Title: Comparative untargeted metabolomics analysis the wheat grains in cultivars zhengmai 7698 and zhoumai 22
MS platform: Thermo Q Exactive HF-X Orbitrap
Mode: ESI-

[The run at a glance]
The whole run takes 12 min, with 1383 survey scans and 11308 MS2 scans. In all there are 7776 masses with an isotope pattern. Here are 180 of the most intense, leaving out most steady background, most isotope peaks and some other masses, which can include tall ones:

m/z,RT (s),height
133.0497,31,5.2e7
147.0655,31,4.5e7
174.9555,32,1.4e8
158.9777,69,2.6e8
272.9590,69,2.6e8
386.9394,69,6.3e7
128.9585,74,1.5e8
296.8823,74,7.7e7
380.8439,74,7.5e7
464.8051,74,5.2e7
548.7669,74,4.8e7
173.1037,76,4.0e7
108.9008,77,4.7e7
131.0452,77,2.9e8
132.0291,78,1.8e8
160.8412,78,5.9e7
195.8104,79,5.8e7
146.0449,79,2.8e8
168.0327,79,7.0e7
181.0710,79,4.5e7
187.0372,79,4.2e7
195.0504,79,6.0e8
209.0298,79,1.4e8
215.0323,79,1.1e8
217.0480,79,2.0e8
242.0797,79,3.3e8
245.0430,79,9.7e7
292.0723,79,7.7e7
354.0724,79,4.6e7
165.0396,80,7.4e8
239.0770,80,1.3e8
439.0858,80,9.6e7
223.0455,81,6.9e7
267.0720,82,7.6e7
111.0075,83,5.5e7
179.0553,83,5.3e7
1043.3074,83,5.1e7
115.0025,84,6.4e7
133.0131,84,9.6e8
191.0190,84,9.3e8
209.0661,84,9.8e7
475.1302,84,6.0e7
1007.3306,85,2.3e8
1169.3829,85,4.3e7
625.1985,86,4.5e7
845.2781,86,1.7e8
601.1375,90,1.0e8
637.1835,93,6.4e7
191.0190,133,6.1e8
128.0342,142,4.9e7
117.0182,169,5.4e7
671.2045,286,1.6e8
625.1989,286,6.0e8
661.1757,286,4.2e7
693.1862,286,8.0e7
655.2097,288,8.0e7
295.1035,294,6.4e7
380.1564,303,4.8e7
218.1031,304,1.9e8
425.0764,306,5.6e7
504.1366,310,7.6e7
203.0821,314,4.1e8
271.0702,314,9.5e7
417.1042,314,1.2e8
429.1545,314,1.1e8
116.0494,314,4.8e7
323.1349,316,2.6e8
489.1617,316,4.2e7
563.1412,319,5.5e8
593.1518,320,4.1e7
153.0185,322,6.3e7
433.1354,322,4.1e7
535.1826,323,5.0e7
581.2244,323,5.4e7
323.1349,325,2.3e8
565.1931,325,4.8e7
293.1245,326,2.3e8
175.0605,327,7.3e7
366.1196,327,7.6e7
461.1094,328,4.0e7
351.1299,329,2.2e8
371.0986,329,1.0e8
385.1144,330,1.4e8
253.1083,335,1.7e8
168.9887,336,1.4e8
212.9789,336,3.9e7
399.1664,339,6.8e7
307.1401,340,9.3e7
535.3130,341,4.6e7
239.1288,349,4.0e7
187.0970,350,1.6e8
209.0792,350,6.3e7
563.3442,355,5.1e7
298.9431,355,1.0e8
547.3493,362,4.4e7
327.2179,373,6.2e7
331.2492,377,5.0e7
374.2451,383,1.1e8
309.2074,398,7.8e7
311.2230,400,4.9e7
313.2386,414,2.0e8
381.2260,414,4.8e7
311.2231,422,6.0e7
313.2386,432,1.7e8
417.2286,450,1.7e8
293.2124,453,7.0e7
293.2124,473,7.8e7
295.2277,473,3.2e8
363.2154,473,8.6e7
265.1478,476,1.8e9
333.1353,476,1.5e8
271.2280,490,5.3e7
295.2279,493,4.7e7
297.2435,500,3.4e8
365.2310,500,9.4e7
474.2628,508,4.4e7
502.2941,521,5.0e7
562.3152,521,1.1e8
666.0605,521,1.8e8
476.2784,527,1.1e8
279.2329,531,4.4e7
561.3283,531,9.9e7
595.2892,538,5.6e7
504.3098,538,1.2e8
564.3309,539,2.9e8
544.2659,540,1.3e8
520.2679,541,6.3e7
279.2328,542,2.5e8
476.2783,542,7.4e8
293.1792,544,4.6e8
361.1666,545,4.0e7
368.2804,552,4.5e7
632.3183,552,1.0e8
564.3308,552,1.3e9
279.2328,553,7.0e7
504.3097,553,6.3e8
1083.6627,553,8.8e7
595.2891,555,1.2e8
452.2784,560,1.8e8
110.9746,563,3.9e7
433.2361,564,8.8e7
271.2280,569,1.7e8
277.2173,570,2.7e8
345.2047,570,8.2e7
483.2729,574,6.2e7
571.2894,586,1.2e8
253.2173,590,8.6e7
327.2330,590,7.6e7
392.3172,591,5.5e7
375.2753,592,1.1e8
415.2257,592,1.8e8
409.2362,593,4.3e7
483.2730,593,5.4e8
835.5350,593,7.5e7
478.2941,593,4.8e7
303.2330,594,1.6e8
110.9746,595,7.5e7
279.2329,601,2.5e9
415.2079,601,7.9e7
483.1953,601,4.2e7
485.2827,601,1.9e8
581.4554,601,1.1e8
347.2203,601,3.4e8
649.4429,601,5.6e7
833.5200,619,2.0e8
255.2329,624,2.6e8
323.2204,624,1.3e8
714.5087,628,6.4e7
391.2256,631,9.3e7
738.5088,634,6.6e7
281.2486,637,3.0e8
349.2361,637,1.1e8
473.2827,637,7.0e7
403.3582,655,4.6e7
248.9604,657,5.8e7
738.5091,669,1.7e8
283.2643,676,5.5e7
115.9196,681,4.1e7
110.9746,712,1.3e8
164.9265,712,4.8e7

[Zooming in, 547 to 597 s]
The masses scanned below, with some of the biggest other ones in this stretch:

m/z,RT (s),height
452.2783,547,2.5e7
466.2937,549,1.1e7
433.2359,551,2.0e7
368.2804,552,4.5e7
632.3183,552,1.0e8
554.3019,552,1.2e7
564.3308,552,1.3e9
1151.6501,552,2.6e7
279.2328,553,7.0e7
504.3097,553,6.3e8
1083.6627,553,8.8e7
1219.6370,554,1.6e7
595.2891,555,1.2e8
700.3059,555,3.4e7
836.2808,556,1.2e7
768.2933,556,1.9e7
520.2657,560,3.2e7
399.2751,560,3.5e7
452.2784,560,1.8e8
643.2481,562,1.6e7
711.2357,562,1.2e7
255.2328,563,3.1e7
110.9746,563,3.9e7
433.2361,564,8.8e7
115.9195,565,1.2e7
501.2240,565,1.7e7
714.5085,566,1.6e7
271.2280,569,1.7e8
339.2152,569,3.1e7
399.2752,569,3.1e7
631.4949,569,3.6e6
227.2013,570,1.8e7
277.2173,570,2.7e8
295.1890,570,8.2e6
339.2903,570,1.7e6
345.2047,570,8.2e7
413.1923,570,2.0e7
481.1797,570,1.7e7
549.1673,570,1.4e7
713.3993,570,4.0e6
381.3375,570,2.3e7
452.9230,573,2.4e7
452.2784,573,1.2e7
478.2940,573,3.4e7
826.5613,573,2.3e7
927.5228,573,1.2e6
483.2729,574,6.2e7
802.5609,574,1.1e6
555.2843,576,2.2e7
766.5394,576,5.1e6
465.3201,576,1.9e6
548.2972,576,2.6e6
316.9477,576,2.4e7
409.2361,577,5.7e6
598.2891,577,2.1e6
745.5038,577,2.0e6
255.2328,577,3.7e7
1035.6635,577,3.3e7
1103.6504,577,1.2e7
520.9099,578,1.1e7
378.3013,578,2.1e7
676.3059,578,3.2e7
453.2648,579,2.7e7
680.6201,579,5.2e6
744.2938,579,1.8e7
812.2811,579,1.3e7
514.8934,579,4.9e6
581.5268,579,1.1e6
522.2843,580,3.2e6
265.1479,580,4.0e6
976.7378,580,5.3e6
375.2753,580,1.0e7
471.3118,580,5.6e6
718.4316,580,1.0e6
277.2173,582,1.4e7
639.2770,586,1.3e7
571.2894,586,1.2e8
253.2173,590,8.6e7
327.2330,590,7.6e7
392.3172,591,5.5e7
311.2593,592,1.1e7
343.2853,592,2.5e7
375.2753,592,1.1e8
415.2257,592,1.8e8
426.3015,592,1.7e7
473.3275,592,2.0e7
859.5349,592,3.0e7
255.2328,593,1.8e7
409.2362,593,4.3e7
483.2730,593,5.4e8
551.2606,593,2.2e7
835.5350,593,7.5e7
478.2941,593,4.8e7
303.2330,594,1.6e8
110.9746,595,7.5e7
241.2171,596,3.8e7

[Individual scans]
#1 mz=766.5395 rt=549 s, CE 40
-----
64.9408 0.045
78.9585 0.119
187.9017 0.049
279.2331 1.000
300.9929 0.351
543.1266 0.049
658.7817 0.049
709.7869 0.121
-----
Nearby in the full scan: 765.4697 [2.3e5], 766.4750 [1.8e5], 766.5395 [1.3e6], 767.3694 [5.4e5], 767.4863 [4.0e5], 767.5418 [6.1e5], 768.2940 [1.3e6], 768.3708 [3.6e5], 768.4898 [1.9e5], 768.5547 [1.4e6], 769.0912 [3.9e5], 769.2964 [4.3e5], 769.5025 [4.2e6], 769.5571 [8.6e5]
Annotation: Ion formula probably C43H77NO8P-.

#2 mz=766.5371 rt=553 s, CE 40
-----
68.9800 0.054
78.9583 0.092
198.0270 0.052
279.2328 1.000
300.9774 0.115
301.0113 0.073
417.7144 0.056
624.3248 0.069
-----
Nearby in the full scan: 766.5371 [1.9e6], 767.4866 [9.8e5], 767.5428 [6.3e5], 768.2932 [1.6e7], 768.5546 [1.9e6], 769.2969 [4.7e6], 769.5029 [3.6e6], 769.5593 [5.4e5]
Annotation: Composition C43H77NO8P-; not identified further.

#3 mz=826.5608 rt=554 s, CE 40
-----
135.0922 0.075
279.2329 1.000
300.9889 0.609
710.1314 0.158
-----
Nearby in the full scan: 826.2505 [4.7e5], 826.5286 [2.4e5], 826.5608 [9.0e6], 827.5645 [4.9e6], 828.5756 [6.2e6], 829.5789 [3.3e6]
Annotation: Ion formula probably C45H81NO10P-.

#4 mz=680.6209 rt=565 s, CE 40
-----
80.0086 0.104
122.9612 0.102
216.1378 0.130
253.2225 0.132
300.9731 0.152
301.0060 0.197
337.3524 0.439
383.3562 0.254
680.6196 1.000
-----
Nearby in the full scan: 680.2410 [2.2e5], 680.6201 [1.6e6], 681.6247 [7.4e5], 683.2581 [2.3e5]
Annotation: Composition C42H82NO5-; not identified further.

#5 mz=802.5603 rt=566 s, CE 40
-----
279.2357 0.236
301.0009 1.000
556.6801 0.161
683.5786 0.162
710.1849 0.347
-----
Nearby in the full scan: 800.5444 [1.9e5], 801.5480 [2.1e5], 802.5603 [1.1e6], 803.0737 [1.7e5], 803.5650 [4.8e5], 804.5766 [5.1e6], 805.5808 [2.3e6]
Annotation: Composition C43H81NO10P-; not identified further.

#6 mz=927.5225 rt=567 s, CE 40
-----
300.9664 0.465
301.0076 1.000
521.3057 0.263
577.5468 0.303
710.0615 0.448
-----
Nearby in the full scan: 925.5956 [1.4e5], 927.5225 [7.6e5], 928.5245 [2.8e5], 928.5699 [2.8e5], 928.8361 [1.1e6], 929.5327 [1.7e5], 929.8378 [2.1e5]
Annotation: A weak lead: PI 36:3, C45H81O13P, [M-H+HCOONa]-. This ion alone may not settle the call.
Assigned peaks:
  301.0076 C9H11NaO8P-

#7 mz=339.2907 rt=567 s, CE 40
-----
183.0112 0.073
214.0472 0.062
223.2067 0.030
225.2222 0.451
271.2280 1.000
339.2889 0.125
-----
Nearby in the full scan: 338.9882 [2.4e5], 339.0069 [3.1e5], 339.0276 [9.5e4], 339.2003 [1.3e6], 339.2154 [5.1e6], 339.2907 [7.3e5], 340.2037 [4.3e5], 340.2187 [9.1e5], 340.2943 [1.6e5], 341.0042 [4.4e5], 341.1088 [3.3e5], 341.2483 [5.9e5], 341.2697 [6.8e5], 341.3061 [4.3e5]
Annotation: Composition C21H39O3-; not identified further. The spectrum may be mixed.

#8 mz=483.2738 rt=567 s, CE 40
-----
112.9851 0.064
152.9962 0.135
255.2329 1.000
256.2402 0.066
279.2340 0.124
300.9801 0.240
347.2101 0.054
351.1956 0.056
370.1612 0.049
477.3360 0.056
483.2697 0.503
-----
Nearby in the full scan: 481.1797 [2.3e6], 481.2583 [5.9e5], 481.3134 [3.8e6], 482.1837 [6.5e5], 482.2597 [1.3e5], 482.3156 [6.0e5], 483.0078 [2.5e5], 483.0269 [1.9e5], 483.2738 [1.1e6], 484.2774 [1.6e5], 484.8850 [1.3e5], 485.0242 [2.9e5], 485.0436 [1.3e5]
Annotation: Composition C22H44O9P-; not identified further. A better scan would help confirm this.

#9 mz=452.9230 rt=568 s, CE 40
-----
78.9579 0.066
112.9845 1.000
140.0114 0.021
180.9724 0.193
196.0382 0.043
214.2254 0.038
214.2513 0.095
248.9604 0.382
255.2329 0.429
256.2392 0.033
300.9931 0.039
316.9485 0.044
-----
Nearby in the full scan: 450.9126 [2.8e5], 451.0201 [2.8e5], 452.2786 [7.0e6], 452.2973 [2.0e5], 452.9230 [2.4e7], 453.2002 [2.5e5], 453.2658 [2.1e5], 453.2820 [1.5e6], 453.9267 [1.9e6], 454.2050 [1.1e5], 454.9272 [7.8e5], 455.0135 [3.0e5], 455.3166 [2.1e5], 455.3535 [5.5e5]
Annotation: Likely inorganic or metal-containing ion.

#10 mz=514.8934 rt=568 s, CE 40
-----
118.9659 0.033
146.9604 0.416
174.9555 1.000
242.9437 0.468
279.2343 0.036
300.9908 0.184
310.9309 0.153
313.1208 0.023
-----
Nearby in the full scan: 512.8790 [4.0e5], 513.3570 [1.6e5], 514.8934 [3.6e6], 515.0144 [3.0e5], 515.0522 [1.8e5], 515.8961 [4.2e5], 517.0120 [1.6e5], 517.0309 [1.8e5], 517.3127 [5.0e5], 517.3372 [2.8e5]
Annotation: Likely inorganic or metal-containing ion. A better scan would help confirm this.

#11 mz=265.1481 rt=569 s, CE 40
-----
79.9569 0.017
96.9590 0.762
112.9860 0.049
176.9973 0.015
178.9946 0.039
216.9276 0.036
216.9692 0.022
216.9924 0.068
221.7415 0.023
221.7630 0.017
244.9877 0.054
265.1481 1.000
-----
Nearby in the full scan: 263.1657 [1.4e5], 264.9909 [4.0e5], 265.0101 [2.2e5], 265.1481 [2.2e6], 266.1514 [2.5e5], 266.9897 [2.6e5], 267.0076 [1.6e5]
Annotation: Tentative formulas, best first: C12H25O4S- 0.19.

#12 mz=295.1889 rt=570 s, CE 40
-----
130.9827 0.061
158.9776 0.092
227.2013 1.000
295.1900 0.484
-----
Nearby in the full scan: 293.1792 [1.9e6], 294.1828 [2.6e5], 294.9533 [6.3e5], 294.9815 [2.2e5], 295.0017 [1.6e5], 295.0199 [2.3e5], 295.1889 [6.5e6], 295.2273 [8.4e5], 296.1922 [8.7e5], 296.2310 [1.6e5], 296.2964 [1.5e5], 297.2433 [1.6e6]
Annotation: Ion formula probably C17H27O4-.

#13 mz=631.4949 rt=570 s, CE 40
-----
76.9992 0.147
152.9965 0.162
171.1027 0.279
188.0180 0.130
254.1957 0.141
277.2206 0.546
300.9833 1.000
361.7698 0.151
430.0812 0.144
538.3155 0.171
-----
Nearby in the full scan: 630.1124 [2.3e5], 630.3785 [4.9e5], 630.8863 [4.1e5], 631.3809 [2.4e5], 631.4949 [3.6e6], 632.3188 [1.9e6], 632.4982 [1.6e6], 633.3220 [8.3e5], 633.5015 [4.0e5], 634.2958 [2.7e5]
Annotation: Ion formula probably C39H67O6-. Much of the strong signal is not assigned to this ion.

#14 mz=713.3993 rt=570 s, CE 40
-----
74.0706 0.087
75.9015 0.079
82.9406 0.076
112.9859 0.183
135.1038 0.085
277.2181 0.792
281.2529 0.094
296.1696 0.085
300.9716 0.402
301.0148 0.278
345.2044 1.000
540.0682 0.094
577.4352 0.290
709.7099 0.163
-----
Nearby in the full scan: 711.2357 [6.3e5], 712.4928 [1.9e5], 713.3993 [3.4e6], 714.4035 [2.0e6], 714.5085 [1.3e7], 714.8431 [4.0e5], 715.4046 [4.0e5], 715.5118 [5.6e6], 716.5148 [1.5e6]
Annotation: Level 4: C36H55FN8O4S | [M-H]-.
Assigned peaks:
  112.9859 C5H2FS-
  135.1038 C4H12FN4-
  277.2181 C15H33O2S-
  577.4352 C35H54FN6-

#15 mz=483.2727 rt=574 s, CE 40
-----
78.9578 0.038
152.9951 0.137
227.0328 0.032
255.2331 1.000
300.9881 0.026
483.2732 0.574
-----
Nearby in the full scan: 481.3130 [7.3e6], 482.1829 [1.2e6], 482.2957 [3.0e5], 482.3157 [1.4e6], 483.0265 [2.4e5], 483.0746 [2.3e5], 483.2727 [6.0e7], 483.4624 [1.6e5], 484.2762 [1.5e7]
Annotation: LPG 16:0, C22H45O9P, [M-H]-; lysophosphatidylglycerol by its class-specific fragments.
Assigned peaks:
  152.9951 C3H6O5P-
  483.2732 precursor

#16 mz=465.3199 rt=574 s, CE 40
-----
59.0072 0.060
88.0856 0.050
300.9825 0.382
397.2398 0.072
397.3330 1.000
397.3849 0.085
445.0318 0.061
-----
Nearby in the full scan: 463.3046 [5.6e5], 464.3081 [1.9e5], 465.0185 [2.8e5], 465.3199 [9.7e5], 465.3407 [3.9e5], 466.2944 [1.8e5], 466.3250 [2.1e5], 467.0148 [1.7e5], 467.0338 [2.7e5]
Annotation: Ion formula probably C25H46NaO6-. This ion alone may not settle the call.

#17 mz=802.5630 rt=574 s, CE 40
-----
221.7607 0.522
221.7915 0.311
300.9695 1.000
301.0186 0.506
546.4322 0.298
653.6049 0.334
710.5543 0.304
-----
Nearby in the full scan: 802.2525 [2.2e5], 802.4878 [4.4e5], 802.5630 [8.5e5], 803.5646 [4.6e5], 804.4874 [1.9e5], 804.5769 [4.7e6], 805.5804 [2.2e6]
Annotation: Ion formula probably C43H81NO10P-. A better scan would help confirm this. Much of the strong signal is not assigned to this ion.

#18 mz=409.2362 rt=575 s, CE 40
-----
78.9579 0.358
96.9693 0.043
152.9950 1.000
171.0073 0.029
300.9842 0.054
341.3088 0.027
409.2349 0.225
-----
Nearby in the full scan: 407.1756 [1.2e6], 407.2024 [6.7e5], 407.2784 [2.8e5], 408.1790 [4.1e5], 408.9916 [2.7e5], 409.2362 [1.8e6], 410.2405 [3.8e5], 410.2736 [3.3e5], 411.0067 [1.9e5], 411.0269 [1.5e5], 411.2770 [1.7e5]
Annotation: Likely the lipid LPA 16:0 (C19H39O7P, [M-H]-).
Assigned peaks:
  78.9579 O3P-
  96.9693 H2O4P-
  152.9950 C3H6O5P-
  409.2349 precursor

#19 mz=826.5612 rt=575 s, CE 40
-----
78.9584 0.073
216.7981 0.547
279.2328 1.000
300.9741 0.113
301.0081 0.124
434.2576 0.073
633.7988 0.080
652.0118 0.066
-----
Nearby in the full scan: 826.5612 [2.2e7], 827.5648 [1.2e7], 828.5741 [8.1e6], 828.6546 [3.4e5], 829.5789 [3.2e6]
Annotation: Ion formula probably C45H81NO10P-.

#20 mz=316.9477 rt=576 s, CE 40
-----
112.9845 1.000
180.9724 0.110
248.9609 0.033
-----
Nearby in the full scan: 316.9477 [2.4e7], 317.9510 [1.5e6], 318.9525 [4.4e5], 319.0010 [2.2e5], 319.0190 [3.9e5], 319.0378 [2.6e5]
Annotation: Likely salt cluster ion: C5HO6F6Na2-.

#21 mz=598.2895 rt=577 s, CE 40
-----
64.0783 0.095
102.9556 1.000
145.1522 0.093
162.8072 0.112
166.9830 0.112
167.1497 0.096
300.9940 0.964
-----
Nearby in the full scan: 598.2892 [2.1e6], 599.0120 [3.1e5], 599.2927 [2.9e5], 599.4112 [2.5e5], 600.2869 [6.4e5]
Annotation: Ion formula probably C25H51ClNNaO9P-. This ion alone may not settle the call.

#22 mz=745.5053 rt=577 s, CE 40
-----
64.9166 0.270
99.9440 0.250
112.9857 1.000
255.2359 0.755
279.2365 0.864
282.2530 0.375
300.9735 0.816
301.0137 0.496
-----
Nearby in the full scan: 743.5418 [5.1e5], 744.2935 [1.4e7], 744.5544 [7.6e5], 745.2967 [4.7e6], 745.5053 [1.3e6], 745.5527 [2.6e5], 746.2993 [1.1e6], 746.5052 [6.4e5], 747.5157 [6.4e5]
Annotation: Composition C40H74O10P-; not identified further. A better scan would help confirm this. Much of the strong signal is not assigned to this ion. The spectrum may be mixed.

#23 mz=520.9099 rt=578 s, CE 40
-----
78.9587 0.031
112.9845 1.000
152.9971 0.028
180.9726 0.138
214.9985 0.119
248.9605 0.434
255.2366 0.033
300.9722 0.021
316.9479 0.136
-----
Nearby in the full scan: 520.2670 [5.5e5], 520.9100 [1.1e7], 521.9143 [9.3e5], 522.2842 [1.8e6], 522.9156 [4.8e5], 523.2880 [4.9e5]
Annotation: Likely inorganic or metal-containing ion.

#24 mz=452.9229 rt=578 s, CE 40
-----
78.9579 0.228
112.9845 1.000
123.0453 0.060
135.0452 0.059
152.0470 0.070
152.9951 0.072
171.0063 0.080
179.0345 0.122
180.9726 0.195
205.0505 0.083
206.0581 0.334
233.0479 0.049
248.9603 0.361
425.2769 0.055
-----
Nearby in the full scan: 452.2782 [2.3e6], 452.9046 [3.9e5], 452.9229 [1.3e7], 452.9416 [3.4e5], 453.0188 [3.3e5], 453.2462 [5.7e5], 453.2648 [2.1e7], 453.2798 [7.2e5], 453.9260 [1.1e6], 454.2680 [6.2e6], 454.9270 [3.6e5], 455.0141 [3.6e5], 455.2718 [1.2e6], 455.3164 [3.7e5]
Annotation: Likely inorganic or metal-containing ion. The spectrum may be mixed.

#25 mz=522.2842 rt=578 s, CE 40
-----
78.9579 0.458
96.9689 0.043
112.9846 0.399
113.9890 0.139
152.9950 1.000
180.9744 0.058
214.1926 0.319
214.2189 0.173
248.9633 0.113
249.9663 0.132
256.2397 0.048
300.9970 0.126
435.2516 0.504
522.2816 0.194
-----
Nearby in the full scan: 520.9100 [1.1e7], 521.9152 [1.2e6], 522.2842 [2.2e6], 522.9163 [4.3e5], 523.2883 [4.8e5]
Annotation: Composition C24H45NO9P-; not identified further. Likely class: Glycerophospholipids.
Assigned peaks:
  78.9579 O3P-
  96.9689 H2O4P-
  152.9950 C3H6O5P-
  522.2816 precursor

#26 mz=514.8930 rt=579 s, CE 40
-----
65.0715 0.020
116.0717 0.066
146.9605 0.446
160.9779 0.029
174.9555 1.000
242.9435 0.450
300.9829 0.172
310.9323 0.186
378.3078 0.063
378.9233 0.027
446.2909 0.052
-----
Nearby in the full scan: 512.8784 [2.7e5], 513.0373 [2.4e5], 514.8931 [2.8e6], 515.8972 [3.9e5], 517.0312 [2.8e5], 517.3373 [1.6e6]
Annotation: Likely inorganic or metal-containing ion. A better scan would help confirm this.

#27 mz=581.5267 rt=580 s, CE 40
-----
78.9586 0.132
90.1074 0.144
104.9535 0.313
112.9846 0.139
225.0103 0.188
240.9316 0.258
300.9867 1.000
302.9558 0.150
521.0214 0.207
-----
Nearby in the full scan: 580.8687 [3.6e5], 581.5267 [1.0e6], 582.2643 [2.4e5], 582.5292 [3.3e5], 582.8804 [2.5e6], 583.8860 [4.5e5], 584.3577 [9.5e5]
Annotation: Likely inorganic or metal-containing ion.

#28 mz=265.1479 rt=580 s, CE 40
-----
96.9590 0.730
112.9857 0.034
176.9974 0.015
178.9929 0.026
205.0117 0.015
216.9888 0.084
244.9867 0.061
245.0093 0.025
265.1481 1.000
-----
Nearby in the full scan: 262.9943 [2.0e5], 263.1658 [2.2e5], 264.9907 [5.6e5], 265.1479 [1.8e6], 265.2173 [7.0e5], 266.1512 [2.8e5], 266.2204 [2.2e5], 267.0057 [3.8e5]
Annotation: Tentative formulas, best first: C12H25O4S- 0.27.

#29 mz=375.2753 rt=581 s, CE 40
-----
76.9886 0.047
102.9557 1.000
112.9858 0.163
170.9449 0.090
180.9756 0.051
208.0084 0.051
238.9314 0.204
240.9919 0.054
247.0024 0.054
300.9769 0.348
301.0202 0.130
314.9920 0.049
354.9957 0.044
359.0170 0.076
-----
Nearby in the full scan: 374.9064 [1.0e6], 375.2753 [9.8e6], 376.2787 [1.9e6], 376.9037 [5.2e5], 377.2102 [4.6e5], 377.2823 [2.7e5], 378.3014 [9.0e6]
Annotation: Ion formula probably C20H39O6-. A better scan would help confirm this. Much of the strong signal is not assigned to this ion.

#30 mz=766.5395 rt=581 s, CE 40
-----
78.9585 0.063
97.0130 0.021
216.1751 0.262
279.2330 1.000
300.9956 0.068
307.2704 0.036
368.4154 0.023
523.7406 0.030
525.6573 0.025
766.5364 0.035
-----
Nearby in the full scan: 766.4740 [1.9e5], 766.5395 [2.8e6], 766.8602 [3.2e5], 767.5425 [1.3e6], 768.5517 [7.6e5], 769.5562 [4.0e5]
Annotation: Ion formula probably C43H77NO8P-.

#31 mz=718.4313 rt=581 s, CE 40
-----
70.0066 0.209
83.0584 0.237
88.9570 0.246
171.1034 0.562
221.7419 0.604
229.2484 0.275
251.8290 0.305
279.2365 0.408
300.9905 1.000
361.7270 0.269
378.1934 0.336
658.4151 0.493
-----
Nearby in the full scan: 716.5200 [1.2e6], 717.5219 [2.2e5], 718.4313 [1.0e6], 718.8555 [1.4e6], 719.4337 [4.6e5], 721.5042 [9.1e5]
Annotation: Ion formula probably C36H65NO11P-. The spectrum may be mixed.

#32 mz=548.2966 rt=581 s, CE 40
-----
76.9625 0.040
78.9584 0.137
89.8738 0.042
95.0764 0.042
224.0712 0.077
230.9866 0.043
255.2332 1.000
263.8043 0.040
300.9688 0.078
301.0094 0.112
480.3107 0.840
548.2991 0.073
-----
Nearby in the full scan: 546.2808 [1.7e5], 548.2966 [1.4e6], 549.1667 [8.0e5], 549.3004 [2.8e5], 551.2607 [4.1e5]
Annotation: Ion formula probably C24H48NNaO9P-. This ion alone may not settle the call.

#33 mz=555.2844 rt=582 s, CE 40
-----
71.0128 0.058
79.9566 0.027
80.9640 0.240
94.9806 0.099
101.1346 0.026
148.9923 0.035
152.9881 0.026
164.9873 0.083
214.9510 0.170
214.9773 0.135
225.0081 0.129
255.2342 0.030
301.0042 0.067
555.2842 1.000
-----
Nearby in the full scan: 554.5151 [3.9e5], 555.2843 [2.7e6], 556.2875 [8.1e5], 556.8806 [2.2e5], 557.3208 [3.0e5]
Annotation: A weak lead: SQMG 16:0, C25H48O11S, [M-H]-.

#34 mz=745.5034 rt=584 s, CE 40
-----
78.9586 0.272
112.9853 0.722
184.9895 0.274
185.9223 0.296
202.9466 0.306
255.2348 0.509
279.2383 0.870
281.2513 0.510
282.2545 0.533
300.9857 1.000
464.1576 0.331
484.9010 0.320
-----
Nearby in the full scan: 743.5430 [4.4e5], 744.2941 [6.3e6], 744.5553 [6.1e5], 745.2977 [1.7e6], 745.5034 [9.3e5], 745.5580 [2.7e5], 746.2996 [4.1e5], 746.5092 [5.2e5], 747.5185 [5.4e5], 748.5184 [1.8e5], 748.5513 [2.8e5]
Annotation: Composition C40H74O10P-; not identified further. A better scan would help confirm this. Much of the strong signal is not assigned to this ion. The spectrum may be mixed.

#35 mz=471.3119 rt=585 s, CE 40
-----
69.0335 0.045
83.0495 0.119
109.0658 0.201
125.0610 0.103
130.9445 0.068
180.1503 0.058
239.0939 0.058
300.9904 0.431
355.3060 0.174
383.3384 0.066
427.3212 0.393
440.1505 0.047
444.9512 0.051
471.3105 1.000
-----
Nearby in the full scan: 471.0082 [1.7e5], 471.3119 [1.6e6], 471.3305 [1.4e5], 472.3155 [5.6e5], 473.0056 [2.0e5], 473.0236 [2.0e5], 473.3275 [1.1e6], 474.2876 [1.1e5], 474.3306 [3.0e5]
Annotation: Ion formula probably C29H43O5-.

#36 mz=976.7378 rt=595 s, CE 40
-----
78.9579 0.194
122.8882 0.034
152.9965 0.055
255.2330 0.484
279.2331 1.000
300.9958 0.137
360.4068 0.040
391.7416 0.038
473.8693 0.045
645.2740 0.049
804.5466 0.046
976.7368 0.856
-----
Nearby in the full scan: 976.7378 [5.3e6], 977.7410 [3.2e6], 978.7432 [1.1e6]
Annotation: Ion formula probably C57H103NO9P-.

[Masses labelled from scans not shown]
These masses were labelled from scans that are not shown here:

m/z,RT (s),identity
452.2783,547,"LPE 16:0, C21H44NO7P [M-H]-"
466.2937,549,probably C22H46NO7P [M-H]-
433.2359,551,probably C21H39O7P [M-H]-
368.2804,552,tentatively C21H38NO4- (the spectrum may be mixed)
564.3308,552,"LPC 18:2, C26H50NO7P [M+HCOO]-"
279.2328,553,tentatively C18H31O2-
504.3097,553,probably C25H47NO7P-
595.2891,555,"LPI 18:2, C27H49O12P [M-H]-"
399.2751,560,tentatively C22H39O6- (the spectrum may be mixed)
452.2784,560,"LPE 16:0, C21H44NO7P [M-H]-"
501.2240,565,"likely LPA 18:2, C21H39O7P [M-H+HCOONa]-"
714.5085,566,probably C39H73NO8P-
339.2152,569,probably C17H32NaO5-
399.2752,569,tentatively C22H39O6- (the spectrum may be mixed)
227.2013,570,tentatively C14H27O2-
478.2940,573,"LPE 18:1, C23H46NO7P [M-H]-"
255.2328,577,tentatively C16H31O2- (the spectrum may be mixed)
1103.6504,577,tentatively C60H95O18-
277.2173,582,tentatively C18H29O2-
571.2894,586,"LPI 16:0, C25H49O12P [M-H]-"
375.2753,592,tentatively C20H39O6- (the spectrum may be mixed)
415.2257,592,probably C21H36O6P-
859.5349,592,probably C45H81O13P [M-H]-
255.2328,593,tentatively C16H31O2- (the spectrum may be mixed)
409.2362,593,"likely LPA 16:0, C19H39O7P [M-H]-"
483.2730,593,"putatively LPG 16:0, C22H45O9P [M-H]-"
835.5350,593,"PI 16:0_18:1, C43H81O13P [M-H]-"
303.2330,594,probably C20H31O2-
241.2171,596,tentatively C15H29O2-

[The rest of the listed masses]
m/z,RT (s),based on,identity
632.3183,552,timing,probably [M+HCOO+HCOONa]- of the molecule that gives 564.3308 (LPC 18:2)
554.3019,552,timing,probably [M+Cl]- of the molecule that gives 564.3308 (LPC 18:2)
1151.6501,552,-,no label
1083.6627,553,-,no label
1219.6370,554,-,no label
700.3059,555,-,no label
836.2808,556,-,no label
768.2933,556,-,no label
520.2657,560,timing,probably [M-H+HCOONa]- of the molecule that gives 452.2784 (LPE 16:0)
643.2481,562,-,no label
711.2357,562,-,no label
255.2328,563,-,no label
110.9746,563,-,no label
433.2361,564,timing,probably [M-H]- of the molecule that gives 501.2240 (likely LPA 18:2)
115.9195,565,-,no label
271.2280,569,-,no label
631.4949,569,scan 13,tentatively C39H67O6- (the spectrum may be mixed)
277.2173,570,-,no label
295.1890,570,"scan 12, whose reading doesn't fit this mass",no label
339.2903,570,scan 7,probably C21H39O3- (the spectrum may be mixed)
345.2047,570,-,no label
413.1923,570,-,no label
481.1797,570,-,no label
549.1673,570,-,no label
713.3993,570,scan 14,probably C36H55FN8O4S [M-H]-
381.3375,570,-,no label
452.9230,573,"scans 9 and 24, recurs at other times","probably an inorganic or metal-containing ion (perhaps background, or a peak's tail)"
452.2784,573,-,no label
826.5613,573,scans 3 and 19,tentatively C45H81NO10P-
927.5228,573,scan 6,"tentatively PI 36:3, C45H81O13P [M-H+HCOONa]-"
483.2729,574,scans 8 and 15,"LPG 16:0, C22H45O9P [M-H]-"
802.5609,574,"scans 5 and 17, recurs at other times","probably C43H81NO10P- (perhaps background, or a peak's tail)"
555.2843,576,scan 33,"tentatively SQMG 16:0, C25H48O11S [M-H]-"
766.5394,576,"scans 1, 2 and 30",tentatively C43H77NO8P-
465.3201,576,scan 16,tentatively C25H46NaO6-
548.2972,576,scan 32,tentatively C24H48NNaO9P-
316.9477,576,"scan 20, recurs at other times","probably a salt cluster ion (perhaps background, or a peak's tail)"
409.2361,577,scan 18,"likely LPA 16:0, C19H39O7P [M-H]-"
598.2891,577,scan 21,tentatively C25H51ClNNaO9P-
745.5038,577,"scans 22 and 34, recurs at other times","probably C40H74O10P- (the spectrum may be mixed) (perhaps background, or a peak's tail)"
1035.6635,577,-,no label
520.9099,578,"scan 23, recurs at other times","probably an inorganic or metal-containing ion (perhaps background, or a peak's tail)"
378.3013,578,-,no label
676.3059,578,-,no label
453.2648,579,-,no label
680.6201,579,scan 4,probably C42H82NO5-
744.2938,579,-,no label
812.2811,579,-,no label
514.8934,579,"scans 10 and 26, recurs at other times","probably an inorganic or metal-containing ion (perhaps background, or a peak's tail)"
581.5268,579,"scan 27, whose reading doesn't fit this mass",no label
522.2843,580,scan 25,C24H45NO9P-
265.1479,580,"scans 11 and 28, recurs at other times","no label (perhaps background, or a peak's tail)"
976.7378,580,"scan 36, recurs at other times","tentatively C57H103NO9P- (perhaps background, or a peak's tail)"
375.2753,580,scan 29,tentatively C20H39O6- (the spectrum may be mixed)
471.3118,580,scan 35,tentatively C29H43O5-
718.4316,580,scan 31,tentatively C36H65NO11P- (the spectrum may be mixed)
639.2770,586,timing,probably [M-H+HCOONa]- of the molecule that gives 571.2894 (LPI 16:0)
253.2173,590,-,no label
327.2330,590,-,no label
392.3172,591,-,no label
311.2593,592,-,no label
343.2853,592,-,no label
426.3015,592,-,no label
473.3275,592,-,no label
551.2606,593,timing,probably [M-H+HCOONa]- of the molecule that gives 483.2730 (putatively LPG 16:0)
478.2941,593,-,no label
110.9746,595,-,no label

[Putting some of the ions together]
- At 552 s, 3 masses probably come from one molecule, LPC 18:2 (C26H50NO7P): 564.3308 [M+HCOO]-, 554.3019 [M+Cl]- and 632.3183 [M+HCOO+HCOONa]-.
- At 560 s, 2 masses probably come from one molecule, LPE 16:0 (C21H44NO7P): 452.2784 [M-H]- and 520.2657 [M-H+HCOONa]-.
- At 565 s, 2 masses probably come from one molecule, likely LPA 18:2 (C21H39O7P): 501.2240 [M-H+HCOONa]- and 433.2361 [M-H]-.
- At 586 s, 2 masses probably come from one molecule, LPI 16:0 (C25H49O12P): 571.2894 [M-H]- and 639.2770 [M-H+HCOONa]-.
- At 593 s, 2 masses probably come from one molecule, putatively LPG 16:0 (C22H45O9P): 483.2730 [M-H]- and 551.2606 [M-H+HCOONa]-.